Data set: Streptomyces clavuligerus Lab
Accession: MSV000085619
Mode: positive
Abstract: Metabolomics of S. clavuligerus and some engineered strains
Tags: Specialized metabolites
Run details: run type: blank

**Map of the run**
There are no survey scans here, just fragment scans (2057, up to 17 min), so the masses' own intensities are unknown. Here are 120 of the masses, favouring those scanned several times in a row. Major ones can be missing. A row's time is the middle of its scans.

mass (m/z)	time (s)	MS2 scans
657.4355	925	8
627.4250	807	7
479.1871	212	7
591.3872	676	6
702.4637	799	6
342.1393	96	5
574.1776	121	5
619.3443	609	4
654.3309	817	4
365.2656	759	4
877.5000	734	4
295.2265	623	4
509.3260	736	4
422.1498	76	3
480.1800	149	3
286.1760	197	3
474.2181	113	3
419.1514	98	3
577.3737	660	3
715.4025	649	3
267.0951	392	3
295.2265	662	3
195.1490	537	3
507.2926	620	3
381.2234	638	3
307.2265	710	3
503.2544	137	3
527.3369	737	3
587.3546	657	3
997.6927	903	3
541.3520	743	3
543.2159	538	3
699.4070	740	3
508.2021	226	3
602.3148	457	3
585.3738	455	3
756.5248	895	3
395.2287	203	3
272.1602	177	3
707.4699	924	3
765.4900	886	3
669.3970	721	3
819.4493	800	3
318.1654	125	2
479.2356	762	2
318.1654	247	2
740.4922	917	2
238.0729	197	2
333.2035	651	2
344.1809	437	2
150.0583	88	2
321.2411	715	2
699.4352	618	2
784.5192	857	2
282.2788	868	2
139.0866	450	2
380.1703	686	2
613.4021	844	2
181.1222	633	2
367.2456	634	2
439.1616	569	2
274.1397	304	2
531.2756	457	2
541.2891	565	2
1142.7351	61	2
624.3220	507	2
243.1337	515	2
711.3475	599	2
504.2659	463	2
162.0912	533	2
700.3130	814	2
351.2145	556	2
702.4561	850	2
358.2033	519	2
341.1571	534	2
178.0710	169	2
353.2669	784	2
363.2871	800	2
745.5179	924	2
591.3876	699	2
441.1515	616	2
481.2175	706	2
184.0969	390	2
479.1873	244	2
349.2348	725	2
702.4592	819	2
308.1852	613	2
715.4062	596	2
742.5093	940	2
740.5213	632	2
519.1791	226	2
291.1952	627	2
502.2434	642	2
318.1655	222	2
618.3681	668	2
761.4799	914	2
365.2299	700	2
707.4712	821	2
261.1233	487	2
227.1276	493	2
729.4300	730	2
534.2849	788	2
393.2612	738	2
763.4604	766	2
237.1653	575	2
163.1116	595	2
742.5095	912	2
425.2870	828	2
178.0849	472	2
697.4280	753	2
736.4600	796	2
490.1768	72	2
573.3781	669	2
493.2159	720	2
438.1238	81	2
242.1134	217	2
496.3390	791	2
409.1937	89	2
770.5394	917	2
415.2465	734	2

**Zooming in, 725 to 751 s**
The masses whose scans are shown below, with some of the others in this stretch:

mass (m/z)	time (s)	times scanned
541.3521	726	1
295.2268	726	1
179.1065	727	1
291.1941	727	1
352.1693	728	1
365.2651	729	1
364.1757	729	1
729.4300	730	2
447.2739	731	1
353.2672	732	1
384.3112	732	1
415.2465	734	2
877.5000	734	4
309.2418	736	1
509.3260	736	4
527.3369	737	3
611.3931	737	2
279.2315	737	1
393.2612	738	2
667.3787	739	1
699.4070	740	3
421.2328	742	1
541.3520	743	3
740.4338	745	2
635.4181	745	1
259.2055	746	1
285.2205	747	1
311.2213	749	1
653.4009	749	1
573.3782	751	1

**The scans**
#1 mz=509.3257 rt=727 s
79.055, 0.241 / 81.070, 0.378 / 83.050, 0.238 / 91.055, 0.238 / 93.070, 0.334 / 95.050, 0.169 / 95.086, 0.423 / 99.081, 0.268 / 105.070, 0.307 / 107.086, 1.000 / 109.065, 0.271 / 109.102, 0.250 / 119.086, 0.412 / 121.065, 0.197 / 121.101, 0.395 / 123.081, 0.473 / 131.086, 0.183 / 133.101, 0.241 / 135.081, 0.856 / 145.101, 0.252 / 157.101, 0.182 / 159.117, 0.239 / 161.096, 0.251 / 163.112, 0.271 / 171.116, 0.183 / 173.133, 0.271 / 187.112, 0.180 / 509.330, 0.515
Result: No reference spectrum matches. No formula scored well. By mass alone: 173.133 C13H17+, 171.116 C13H15+, 163.112 C11H15O+, 159.117 C12H15+, 157.101 C12H13+, 145.101 C11H13+, 135.081 C9H11O+, 133.101 C10H13+, 131.086 C10H11+, 123.081 C8H11O+, 121.101 C9H13+, 121.065 C8H9O+, 119.086 C9H11+, 109.102 C8H13+, 109.065 C7H9O+, 107.086 C8H11+, 105.070 C8H9+, 99.081 C6H11O+, 95.086 C7H11+, 95.050 C6H7O+, 93.070 C7H9+, 91.055 C7H7+, 83.050 C5H7O+, 81.070 C6H9+, 79.055 C6H7+.

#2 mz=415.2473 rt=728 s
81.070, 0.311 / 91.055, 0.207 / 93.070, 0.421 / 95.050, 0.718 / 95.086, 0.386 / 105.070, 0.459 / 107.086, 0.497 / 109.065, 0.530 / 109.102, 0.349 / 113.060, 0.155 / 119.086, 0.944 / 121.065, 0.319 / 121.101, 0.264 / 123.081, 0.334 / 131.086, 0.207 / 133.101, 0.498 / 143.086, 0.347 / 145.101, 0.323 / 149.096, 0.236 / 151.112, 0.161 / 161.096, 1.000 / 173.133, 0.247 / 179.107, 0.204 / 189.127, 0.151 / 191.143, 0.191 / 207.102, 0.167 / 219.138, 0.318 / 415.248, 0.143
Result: The ion is C25H35O5+.
Peak formulas, by exact mass: 81.070: C6H9+; 91.055: C7H7+; 93.070: C7H9+; 95.050: C6H7O+; 95.086: C7H11+; 105.070: C8H9+; 107.086: C8H11+; 109.065: C7H9O+; 109.102: C8H13+; 113.060: C6H9O2+; 119.086: C9H11+; 121.065: C8H9O+; 121.101: C9H13+; 123.081: C8H11O+; 131.086: C10H11+; 133.101: C10H13+; 143.086: C11H11+; 145.101: C11H13+; 149.096: C10H13O+; 151.112: C10H15O+; 161.096: C11H13O+; 173.133: C13H17+; 179.107: C11H15O2+; 189.127: C13H17O+; 191.143: C13H19O+; 207.102: C12H15O3+; 219.138: C14H19O2+; 415.248: C25H35O5+ (precursor)

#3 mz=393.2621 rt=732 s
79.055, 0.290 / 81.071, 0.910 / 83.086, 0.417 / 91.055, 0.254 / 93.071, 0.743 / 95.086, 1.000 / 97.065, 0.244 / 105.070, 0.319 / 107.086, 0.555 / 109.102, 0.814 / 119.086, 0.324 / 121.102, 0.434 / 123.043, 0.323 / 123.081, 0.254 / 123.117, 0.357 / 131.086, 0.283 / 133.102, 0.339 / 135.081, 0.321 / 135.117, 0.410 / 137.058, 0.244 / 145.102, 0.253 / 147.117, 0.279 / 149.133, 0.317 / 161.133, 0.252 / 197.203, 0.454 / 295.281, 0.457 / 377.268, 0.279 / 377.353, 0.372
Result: The ion is best explained as C23H37O5+.
Peak formulas, by exact mass: 79.055: C6H7+; 81.071: C6H9+; 83.086: C6H11+; 91.055: C7H7+; 93.071: C7H9+; 95.086: C7H11+; 97.065: C6H9O+; 105.070: C8H9+; 107.086: C8H11+; 109.102: C8H13+; 119.086: C9H11+; 121.102: C9H13+; 123.081: C8H11O+; 123.117: C9H15+; 131.086: C10H11+; 133.102: C10H13+; 135.081: C9H11O+; 135.117: C10H15+; 145.102: C11H13+; 147.117: C11H15+; 149.133: C11H17+; 161.133: C12H17+

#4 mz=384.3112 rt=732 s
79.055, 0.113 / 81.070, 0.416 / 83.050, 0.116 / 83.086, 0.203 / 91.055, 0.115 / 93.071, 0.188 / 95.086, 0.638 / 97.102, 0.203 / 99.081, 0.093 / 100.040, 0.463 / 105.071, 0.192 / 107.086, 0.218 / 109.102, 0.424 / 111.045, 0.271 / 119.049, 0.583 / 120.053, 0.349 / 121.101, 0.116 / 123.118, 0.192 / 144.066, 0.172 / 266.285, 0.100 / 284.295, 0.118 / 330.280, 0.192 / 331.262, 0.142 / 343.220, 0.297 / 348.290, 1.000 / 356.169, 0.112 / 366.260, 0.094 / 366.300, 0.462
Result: The ion is C22H42NO4+. Likely class: Fatty Acyls.
Peak formulas, by exact mass: 79.055: C6H7+; 81.070: C6H9+; 83.050: C5H7O+; 83.086: C6H11+; 91.055: C7H7+; 93.071: C7H9+; 95.086: C7H11+; 97.102: C7H13+; 99.081: C6H11O+; 100.040: C4H6NO2+; 105.071: C8H9+; 107.086: C8H11+; 109.102: C8H13+; 111.045: C6H7O2+; 119.049: C8H7O+; 121.101: C9H13+; 123.118: C9H15+; 144.066: C6H10NO3+; 266.285: C18H36N+; 284.295: C18H38NO+; 330.280: C22H36NO+; 348.290: C22H38NO2+; 366.300: C22H40NO3+

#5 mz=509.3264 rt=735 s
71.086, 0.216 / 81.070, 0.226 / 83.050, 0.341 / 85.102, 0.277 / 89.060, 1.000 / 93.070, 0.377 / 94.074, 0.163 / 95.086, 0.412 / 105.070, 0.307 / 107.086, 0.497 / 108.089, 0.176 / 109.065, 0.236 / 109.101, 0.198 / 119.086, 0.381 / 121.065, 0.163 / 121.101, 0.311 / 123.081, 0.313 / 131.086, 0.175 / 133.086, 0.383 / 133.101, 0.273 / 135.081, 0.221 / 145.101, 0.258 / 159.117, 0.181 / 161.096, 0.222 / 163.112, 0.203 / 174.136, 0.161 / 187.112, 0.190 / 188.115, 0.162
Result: Ion formula probably C32H45O5+. A better scan would help confirm this.
Peak formulas, by exact mass: 71.086: C5H11+; 81.070: C6H9+; 83.050: C5H7O+; 85.102: C6H13+; 93.070: C7H9+; 95.086: C7H11+; 105.070: C8H9+; 107.086: C8H11+; 109.065: C7H9O+; 109.101: C8H13+; 119.086: C9H11+; 121.065: C8H9O+; 121.101: C9H13+; 123.081: C8H11O+; 131.086: C10H11+; 133.101: C10H13+; 135.081: C9H11O+; 145.101: C11H13+; 159.117: C12H15+; 161.096: C11H13O+; 163.112: C11H15O+; 187.112: C13H15O+

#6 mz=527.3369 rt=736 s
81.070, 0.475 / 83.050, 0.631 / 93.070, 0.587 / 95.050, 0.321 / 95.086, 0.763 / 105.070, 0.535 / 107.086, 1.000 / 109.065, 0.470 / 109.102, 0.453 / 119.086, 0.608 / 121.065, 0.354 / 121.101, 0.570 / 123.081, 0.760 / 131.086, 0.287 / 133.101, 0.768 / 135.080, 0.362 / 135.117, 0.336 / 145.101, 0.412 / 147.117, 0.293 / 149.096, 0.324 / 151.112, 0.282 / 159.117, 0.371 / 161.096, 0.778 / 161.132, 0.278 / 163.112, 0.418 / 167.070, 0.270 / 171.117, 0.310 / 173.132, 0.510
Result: Ion formula probably C32H47O6+.
Peak formulas, by exact mass: 81.070: C6H9+; 83.050: C5H7O+; 93.070: C7H9+; 95.050: C6H7O+; 95.086: C7H11+; 105.070: C8H9+; 107.086: C8H11+; 109.065: C7H9O+; 109.102: C8H13+; 119.086: C9H11+; 121.065: C8H9O+; 121.101: C9H13+; 123.081: C8H11O+; 131.086: C10H11+; 133.101: C10H13+; 135.080: C9H11O+; 135.117: C10H15+; 145.101: C11H13+; 147.117: C11H15+; 149.096: C10H13O+; 151.112: C10H15O+; 159.117: C12H15+; 161.096: C11H13O+; 161.132: C12H17+; 163.112: C11H15O+; 167.070: C9H11O3+; 171.117: C13H15+; 173.132: C13H17+

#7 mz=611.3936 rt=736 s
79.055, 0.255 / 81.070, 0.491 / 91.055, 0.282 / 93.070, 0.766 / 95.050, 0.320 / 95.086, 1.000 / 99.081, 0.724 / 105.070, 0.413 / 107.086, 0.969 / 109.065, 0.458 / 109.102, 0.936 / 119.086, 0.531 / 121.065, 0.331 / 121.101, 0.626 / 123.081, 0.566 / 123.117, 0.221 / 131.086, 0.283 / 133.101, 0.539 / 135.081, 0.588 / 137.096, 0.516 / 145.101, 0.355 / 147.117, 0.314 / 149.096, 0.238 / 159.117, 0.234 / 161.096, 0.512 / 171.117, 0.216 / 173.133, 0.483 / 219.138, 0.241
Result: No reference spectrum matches. Tentative formulas, best first: C37H55O7+, score 0.83. The first would be C37H54O7 as [M+H]+. If C37H55O7+: assigned ions: 219.138 C14H19O2+, 173.133 C13H17+, 171.117 C13H15+, 161.096 C11H13O+, 159.117 C12H15+, 149.096 C10H13O+, 147.117 C11H15+, 145.101 C11H13+, 137.096 C9H13O+, 135.081 C9H11O+, 133.101 C10H13+, 131.086 C10H11+, 123.117 C9H15+, 123.081 C8H11O+, 121.101 C9H13+, 121.065 C8H9O+, 119.086 C9H11+, 109.102 C8H13+, 109.065 C7H9O+, 107.086 C8H11+, 105.070 C8H9+, 99.081 C6H11O+, 95.086 C7H11+, 95.050 C6H7O+, 93.070 C7H9+, 91.055 C7H7+, 81.070 C6H9+, 79.055 C6H7+.

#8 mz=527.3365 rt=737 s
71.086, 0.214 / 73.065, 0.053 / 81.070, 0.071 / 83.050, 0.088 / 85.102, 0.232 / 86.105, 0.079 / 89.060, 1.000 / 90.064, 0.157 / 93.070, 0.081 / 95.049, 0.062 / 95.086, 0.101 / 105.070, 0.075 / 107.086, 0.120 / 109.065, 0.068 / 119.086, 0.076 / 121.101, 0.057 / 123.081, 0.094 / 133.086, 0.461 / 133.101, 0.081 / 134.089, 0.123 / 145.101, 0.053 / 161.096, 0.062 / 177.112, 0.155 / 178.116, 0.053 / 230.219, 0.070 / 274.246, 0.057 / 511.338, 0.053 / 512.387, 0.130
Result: Ion formula probably C32H47O6+.
Peak formulas, by exact mass: 71.086: C5H11+; 73.065: C4H9O+; 81.070: C6H9+; 83.050: C5H7O+; 85.102: C6H13+; 93.070: C7H9+; 95.049: C6H7O+; 95.086: C7H11+; 105.070: C8H9+; 107.086: C8H11+; 109.065: C7H9O+; 119.086: C9H11+; 121.101: C9H13+; 123.081: C8H11O+; 133.101: C10H13+; 145.101: C11H13+; 161.096: C11H13O+

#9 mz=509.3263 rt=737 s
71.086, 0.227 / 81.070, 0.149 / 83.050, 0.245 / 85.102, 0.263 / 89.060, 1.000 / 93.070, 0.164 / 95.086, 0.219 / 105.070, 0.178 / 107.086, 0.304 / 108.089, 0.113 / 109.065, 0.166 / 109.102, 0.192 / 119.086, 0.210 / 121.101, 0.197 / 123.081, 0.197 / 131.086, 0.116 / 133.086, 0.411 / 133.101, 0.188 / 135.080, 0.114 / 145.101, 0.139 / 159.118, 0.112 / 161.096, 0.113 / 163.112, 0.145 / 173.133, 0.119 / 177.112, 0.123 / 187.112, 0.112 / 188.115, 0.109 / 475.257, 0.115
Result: Ion formula probably C32H45O5+. This ion alone may not settle the call.
Peak formulas, by exact mass: 71.086: C5H11+; 81.070: C6H9+; 83.050: C5H7O+; 85.102: C6H13+; 93.070: C7H9+; 95.086: C7H11+; 105.070: C8H9+; 107.086: C8H11+; 109.065: C7H9O+; 109.102: C8H13+; 119.086: C9H11+; 121.101: C9H13+; 123.081: C8H11O+; 131.086: C10H11+; 133.101: C10H13+; 135.080: C9H11O+; 145.101: C11H13+; 159.118: C12H15+; 161.096: C11H13O+; 163.112: C11H15O+; 173.133: C13H17+; 187.112: C13H15O+

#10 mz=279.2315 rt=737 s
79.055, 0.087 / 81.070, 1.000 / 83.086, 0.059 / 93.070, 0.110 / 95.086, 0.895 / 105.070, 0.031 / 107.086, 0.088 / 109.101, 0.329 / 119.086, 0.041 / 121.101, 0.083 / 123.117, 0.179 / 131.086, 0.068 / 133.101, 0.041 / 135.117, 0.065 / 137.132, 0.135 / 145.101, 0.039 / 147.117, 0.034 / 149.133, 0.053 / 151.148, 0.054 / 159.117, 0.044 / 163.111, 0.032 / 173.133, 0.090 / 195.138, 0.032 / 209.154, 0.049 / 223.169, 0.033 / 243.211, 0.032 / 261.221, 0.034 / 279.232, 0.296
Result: FA 18:3, C18H30O2, [M+H]+ (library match). Belongs to fatty acid.
Peak formulas, by exact mass: 79.055: C6H7+; 81.070: C6H9+; 83.086: C6H11+; 93.070: C7H9+; 95.086: C7H11+; 105.070: C8H9+; 107.086: C8H11+; 109.101: C8H13+; 119.086: C9H11+; 121.101: C9H13+; 123.117: C9H15+; 131.086: C10H11+; 133.101: C10H13+; 135.117: C10H15+; 137.132: C10H17+; 145.101: C11H13+; 147.117: C11H15+; 149.133: C11H17+; 151.148: C11H19+; 163.111: C11H15O+; 195.138: C12H19O2+; 209.154: C13H21O2+; 223.169: C14H23O2+; 243.211: C18H27+; 261.221: C18H29O+; 279.232: C18H31O2+ (precursor)

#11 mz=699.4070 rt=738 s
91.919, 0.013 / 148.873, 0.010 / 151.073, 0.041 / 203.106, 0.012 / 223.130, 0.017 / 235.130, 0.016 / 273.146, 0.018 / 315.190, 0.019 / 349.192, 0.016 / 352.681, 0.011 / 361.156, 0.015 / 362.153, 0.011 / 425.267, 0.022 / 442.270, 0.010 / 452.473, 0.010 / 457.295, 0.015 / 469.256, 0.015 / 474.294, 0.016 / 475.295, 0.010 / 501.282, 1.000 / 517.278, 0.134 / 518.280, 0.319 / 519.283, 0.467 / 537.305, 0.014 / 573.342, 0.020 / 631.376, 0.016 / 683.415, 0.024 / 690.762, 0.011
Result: C38H60NaO10+; most likely C38H60O10 as [M+Na]+. No structure assigned.
Peak formulas, by exact mass: 151.073: C7H12NaO2+; 501.282: C27H42NaO7+; 517.278: C27H42NaO8+

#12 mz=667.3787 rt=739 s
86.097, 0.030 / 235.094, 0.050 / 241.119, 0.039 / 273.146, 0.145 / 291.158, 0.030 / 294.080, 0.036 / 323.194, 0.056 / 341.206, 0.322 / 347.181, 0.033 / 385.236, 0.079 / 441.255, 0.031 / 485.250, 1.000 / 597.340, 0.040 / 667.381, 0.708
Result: C37H56NaO9+; most likely C37H56O9 as [M+Na]+. No structure assigned. A better scan would help confirm this.
Peak formulas, by exact mass: 235.094: C11H16NaO4+; 273.146: C15H22NaO3+; 385.236: C22H34NaO4+; 485.250: C26H38NaO7+; 667.381: C37H56NaO9+ (precursor)

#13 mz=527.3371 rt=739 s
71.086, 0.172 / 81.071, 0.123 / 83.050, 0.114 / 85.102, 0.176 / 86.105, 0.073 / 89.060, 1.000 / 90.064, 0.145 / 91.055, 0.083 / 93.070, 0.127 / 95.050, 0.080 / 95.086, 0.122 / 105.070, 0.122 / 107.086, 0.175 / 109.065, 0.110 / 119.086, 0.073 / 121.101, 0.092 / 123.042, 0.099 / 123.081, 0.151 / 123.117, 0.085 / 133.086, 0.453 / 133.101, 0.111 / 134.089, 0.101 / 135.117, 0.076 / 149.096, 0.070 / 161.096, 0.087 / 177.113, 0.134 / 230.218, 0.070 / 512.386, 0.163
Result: Ion formula probably C32H47O6+.
Peak formulas, by exact mass: 71.086: C5H11+; 81.071: C6H9+; 83.050: C5H7O+; 85.102: C6H13+; 91.055: C7H7+; 93.070: C7H9+; 95.050: C6H7O+; 95.086: C7H11+; 105.070: C8H9+; 107.086: C8H11+; 109.065: C7H9O+; 119.086: C9H11+; 121.101: C9H13+; 123.081: C8H11O+; 123.117: C9H15+; 133.101: C10H13+; 135.117: C10H15+; 149.096: C10H13O+; 161.096: C11H13O+

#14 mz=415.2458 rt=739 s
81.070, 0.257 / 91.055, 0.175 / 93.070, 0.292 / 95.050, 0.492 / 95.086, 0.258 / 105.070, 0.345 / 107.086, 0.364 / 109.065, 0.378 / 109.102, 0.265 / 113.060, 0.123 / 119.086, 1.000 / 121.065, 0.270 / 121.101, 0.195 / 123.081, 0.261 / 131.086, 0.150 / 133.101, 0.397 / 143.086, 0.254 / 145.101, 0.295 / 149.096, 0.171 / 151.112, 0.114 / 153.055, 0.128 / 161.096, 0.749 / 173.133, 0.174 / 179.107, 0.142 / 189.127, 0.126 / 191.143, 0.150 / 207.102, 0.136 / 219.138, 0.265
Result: The ion is C25H35O5+.
Peak formulas, by exact mass: 81.070: C6H9+; 91.055: C7H7+; 93.070: C7H9+; 95.050: C6H7O+; 95.086: C7H11+; 105.070: C8H9+; 107.086: C8H11+; 109.065: C7H9O+; 109.102: C8H13+; 113.060: C6H9O2+; 119.086: C9H11+; 121.065: C8H9O+; 121.101: C9H13+; 123.081: C8H11O+; 131.086: C10H11+; 133.101: C10H13+; 143.086: C11H11+; 145.101: C11H13+; 149.096: C10H13O+; 151.112: C10H15O+; 153.055: C8H9O3+; 161.096: C11H13O+; 173.133: C13H17+; 179.107: C11H15O2+; 189.127: C13H17O+; 191.143: C13H19O+; 207.102: C12H15O3+; 219.138: C14H19O2+

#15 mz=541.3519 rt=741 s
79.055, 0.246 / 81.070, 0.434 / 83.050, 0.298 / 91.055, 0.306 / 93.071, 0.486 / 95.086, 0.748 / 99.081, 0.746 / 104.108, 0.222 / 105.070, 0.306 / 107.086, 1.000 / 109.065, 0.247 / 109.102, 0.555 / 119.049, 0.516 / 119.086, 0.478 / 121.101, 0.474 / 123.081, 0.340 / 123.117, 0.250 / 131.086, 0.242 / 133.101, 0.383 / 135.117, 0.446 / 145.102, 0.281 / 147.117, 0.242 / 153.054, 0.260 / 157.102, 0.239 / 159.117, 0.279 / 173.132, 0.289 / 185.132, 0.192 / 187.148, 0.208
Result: C33H49O6+; most likely C33H48O6 as [M+H]+. No structure assigned.
Chance of each structure for C33H48O6 [M+H]+: Leptomycin, CCC(C=CC1OC(=O)C=CC1C)=CC(C)CC=CC(C)=CC(C)C(=O)C(C)C(O)C(C)CC(C)=CC(=O)O (0.19); not listed (0.81)
Peak formulas, by exact mass: 79.055: C6H7+; 81.070: C6H9+; 83.050: C5H7O+; 91.055: C7H7+; 93.071: C7H9+; 95.086: C7H11+; 99.081: C6H11O+; 105.070: C8H9+; 107.086: C8H11+; 109.065: C7H9O+; 109.102: C8H13+; 119.049: C8H7O+; 119.086: C9H11+; 121.101: C9H13+; 123.081: C8H11O+; 123.117: C9H15+; 131.086: C10H11+; 133.101: C10H13+; 135.117: C10H15+; 145.102: C11H13+; 147.117: C11H15+; 153.054: C8H9O3+; 157.102: C12H13+; 159.117: C12H15+; 173.132: C13H17+; 185.132: C14H17+; 187.148: C14H19+

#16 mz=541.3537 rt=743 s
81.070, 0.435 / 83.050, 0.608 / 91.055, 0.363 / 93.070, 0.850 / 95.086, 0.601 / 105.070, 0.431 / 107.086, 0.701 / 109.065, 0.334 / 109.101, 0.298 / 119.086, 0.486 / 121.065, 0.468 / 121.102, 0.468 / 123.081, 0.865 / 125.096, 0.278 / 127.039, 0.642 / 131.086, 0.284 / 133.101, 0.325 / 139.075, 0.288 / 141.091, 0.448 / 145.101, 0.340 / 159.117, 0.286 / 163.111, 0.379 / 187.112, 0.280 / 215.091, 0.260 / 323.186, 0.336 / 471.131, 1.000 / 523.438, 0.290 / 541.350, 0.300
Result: C33H49O6+; most likely C33H48O6 as [M+H]+. No structure assigned.
Chance of each structure for C33H48O6 [M+H]+: Leptomycin, CCC(C=CC1OC(=O)C=CC1C)=CC(C)CC=CC(C)=CC(C)C(=O)C(C)C(O)C(C)CC(C)=CC(=O)O (0.19); not listed (0.81)
Peak formulas, by exact mass: 81.070: C6H9+; 83.050: C5H7O+; 91.055: C7H7+; 93.070: C7H9+; 95.086: C7H11+; 105.070: C8H9+; 107.086: C8H11+; 109.065: C7H9O+; 109.101: C8H13+; 119.086: C9H11+; 121.065: C8H9O+; 121.102: C9H13+; 123.081: C8H11O+; 125.096: C8H13O+; 127.039: C6H7O3+; 131.086: C10H11+; 133.101: C10H13+; 139.075: C8H11O2+; 141.091: C8H13O2+; 145.101: C11H13+; 159.117: C12H15+; 163.111: C11H15O+; 187.112: C13H15O+; 215.091: C10H15O5+; 323.186: C18H27O5+; 541.350: C33H49O6+ (precursor)

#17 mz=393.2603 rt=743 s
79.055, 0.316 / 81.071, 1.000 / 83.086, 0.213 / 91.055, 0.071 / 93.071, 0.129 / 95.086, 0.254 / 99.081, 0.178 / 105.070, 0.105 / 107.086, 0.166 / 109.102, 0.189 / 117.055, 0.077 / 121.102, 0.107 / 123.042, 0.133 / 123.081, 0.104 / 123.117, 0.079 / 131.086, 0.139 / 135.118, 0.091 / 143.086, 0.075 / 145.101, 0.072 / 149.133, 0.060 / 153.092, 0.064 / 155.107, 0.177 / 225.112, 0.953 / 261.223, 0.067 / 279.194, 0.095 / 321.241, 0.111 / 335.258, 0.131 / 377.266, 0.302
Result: Ion formula probably C21H38NaO5+. This spectrum alone may not be enough to confirm it.
Peak formulas, by exact mass: 79.055: C6H7+; 81.071: C6H9+; 83.086: C6H11+; 91.055: C7H7+; 93.071: C7H9+; 95.086: C7H11+; 99.081: C6H11O+; 105.070: C8H9+; 107.086: C8H11+; 109.102: C8H13+; 117.055: C5H9O3+; 121.102: C9H13+; 123.042: C5H8NaO2+; 123.081: C8H11O+; 123.117: C9H15+; 131.086: C10H11+; 135.118: C10H15+; 143.086: C11H11+; 145.101: C11H13+; 149.133: C11H17+; 153.092: C9H13O2+; 155.107: C9H15O2+; 225.112: C12H17O4+; 279.194: C15H28NaO3+; 321.241: C18H34NaO3+; 335.258: C21H35O3+

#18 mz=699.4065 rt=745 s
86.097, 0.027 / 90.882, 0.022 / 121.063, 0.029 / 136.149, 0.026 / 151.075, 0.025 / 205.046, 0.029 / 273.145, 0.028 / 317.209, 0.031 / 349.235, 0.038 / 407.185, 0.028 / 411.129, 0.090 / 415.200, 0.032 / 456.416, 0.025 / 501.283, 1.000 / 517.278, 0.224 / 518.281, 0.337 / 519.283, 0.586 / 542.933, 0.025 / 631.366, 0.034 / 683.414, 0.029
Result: C38H60NaO10+; most likely C38H60O10 as [M+Na]+. No structure assigned.
Peak formulas, by exact mass: 411.129: C19H23O10+; 501.283: C27H42NaO7+; 517.278: C27H42NaO8+

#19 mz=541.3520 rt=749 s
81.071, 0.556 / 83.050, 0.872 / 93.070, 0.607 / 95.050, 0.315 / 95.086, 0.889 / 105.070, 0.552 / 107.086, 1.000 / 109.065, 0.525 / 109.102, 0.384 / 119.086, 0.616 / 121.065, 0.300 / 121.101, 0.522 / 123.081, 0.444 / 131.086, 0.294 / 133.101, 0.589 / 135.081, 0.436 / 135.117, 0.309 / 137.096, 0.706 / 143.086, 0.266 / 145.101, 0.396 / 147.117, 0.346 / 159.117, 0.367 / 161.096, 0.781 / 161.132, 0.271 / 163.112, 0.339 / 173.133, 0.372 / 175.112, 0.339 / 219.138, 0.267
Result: The ion is C33H49O6+.
Peak formulas, by exact mass: 81.071: C6H9+; 83.050: C5H7O+; 93.070: C7H9+; 95.050: C6H7O+; 95.086: C7H11+; 105.070: C8H9+; 107.086: C8H11+; 109.065: C7H9O+; 109.102: C8H13+; 119.086: C9H11+; 121.065: C8H9O+; 121.101: C9H13+; 123.081: C8H11O+; 131.086: C10H11+; 133.101: C10H13+; 135.081: C9H11O+; 135.117: C10H15+; 137.096: C9H13O+; 143.086: C11H11+; 145.101: C11H13+; 147.117: C11H15+; 159.117: C12H15+; 161.096: C11H13O+; 161.132: C12H17+; 163.112: C11H15O+; 173.133: C13H17+; 175.112: C12H15O+; 219.138: C14H19O2+

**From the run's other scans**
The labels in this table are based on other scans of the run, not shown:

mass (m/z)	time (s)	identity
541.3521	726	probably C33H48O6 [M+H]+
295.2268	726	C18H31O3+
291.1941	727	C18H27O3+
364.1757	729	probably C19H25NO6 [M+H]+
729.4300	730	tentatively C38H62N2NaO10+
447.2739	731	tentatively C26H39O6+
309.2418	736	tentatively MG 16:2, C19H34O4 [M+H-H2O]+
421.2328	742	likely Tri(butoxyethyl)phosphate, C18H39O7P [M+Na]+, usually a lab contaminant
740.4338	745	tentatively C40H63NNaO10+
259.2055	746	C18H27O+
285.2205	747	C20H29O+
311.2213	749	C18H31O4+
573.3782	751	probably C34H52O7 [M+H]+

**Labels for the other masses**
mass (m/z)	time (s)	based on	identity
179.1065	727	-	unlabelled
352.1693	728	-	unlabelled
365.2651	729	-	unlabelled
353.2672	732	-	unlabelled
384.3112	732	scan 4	C22H42NO4+
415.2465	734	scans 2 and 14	C25H35O5+
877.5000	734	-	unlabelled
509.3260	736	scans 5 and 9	tentatively C32H45O5+
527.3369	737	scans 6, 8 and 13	tentatively C32H47O6+
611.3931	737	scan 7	unlabelled
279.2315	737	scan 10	putatively FA 18:3, C18H30O2 [M+H]+
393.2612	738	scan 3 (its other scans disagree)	C23H37O5+
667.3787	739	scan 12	probably C37H56O9 [M+Na]+
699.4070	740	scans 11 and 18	probably C38H60O10 [M+Na]+
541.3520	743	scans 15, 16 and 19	probably C33H48O6 [M+H]+
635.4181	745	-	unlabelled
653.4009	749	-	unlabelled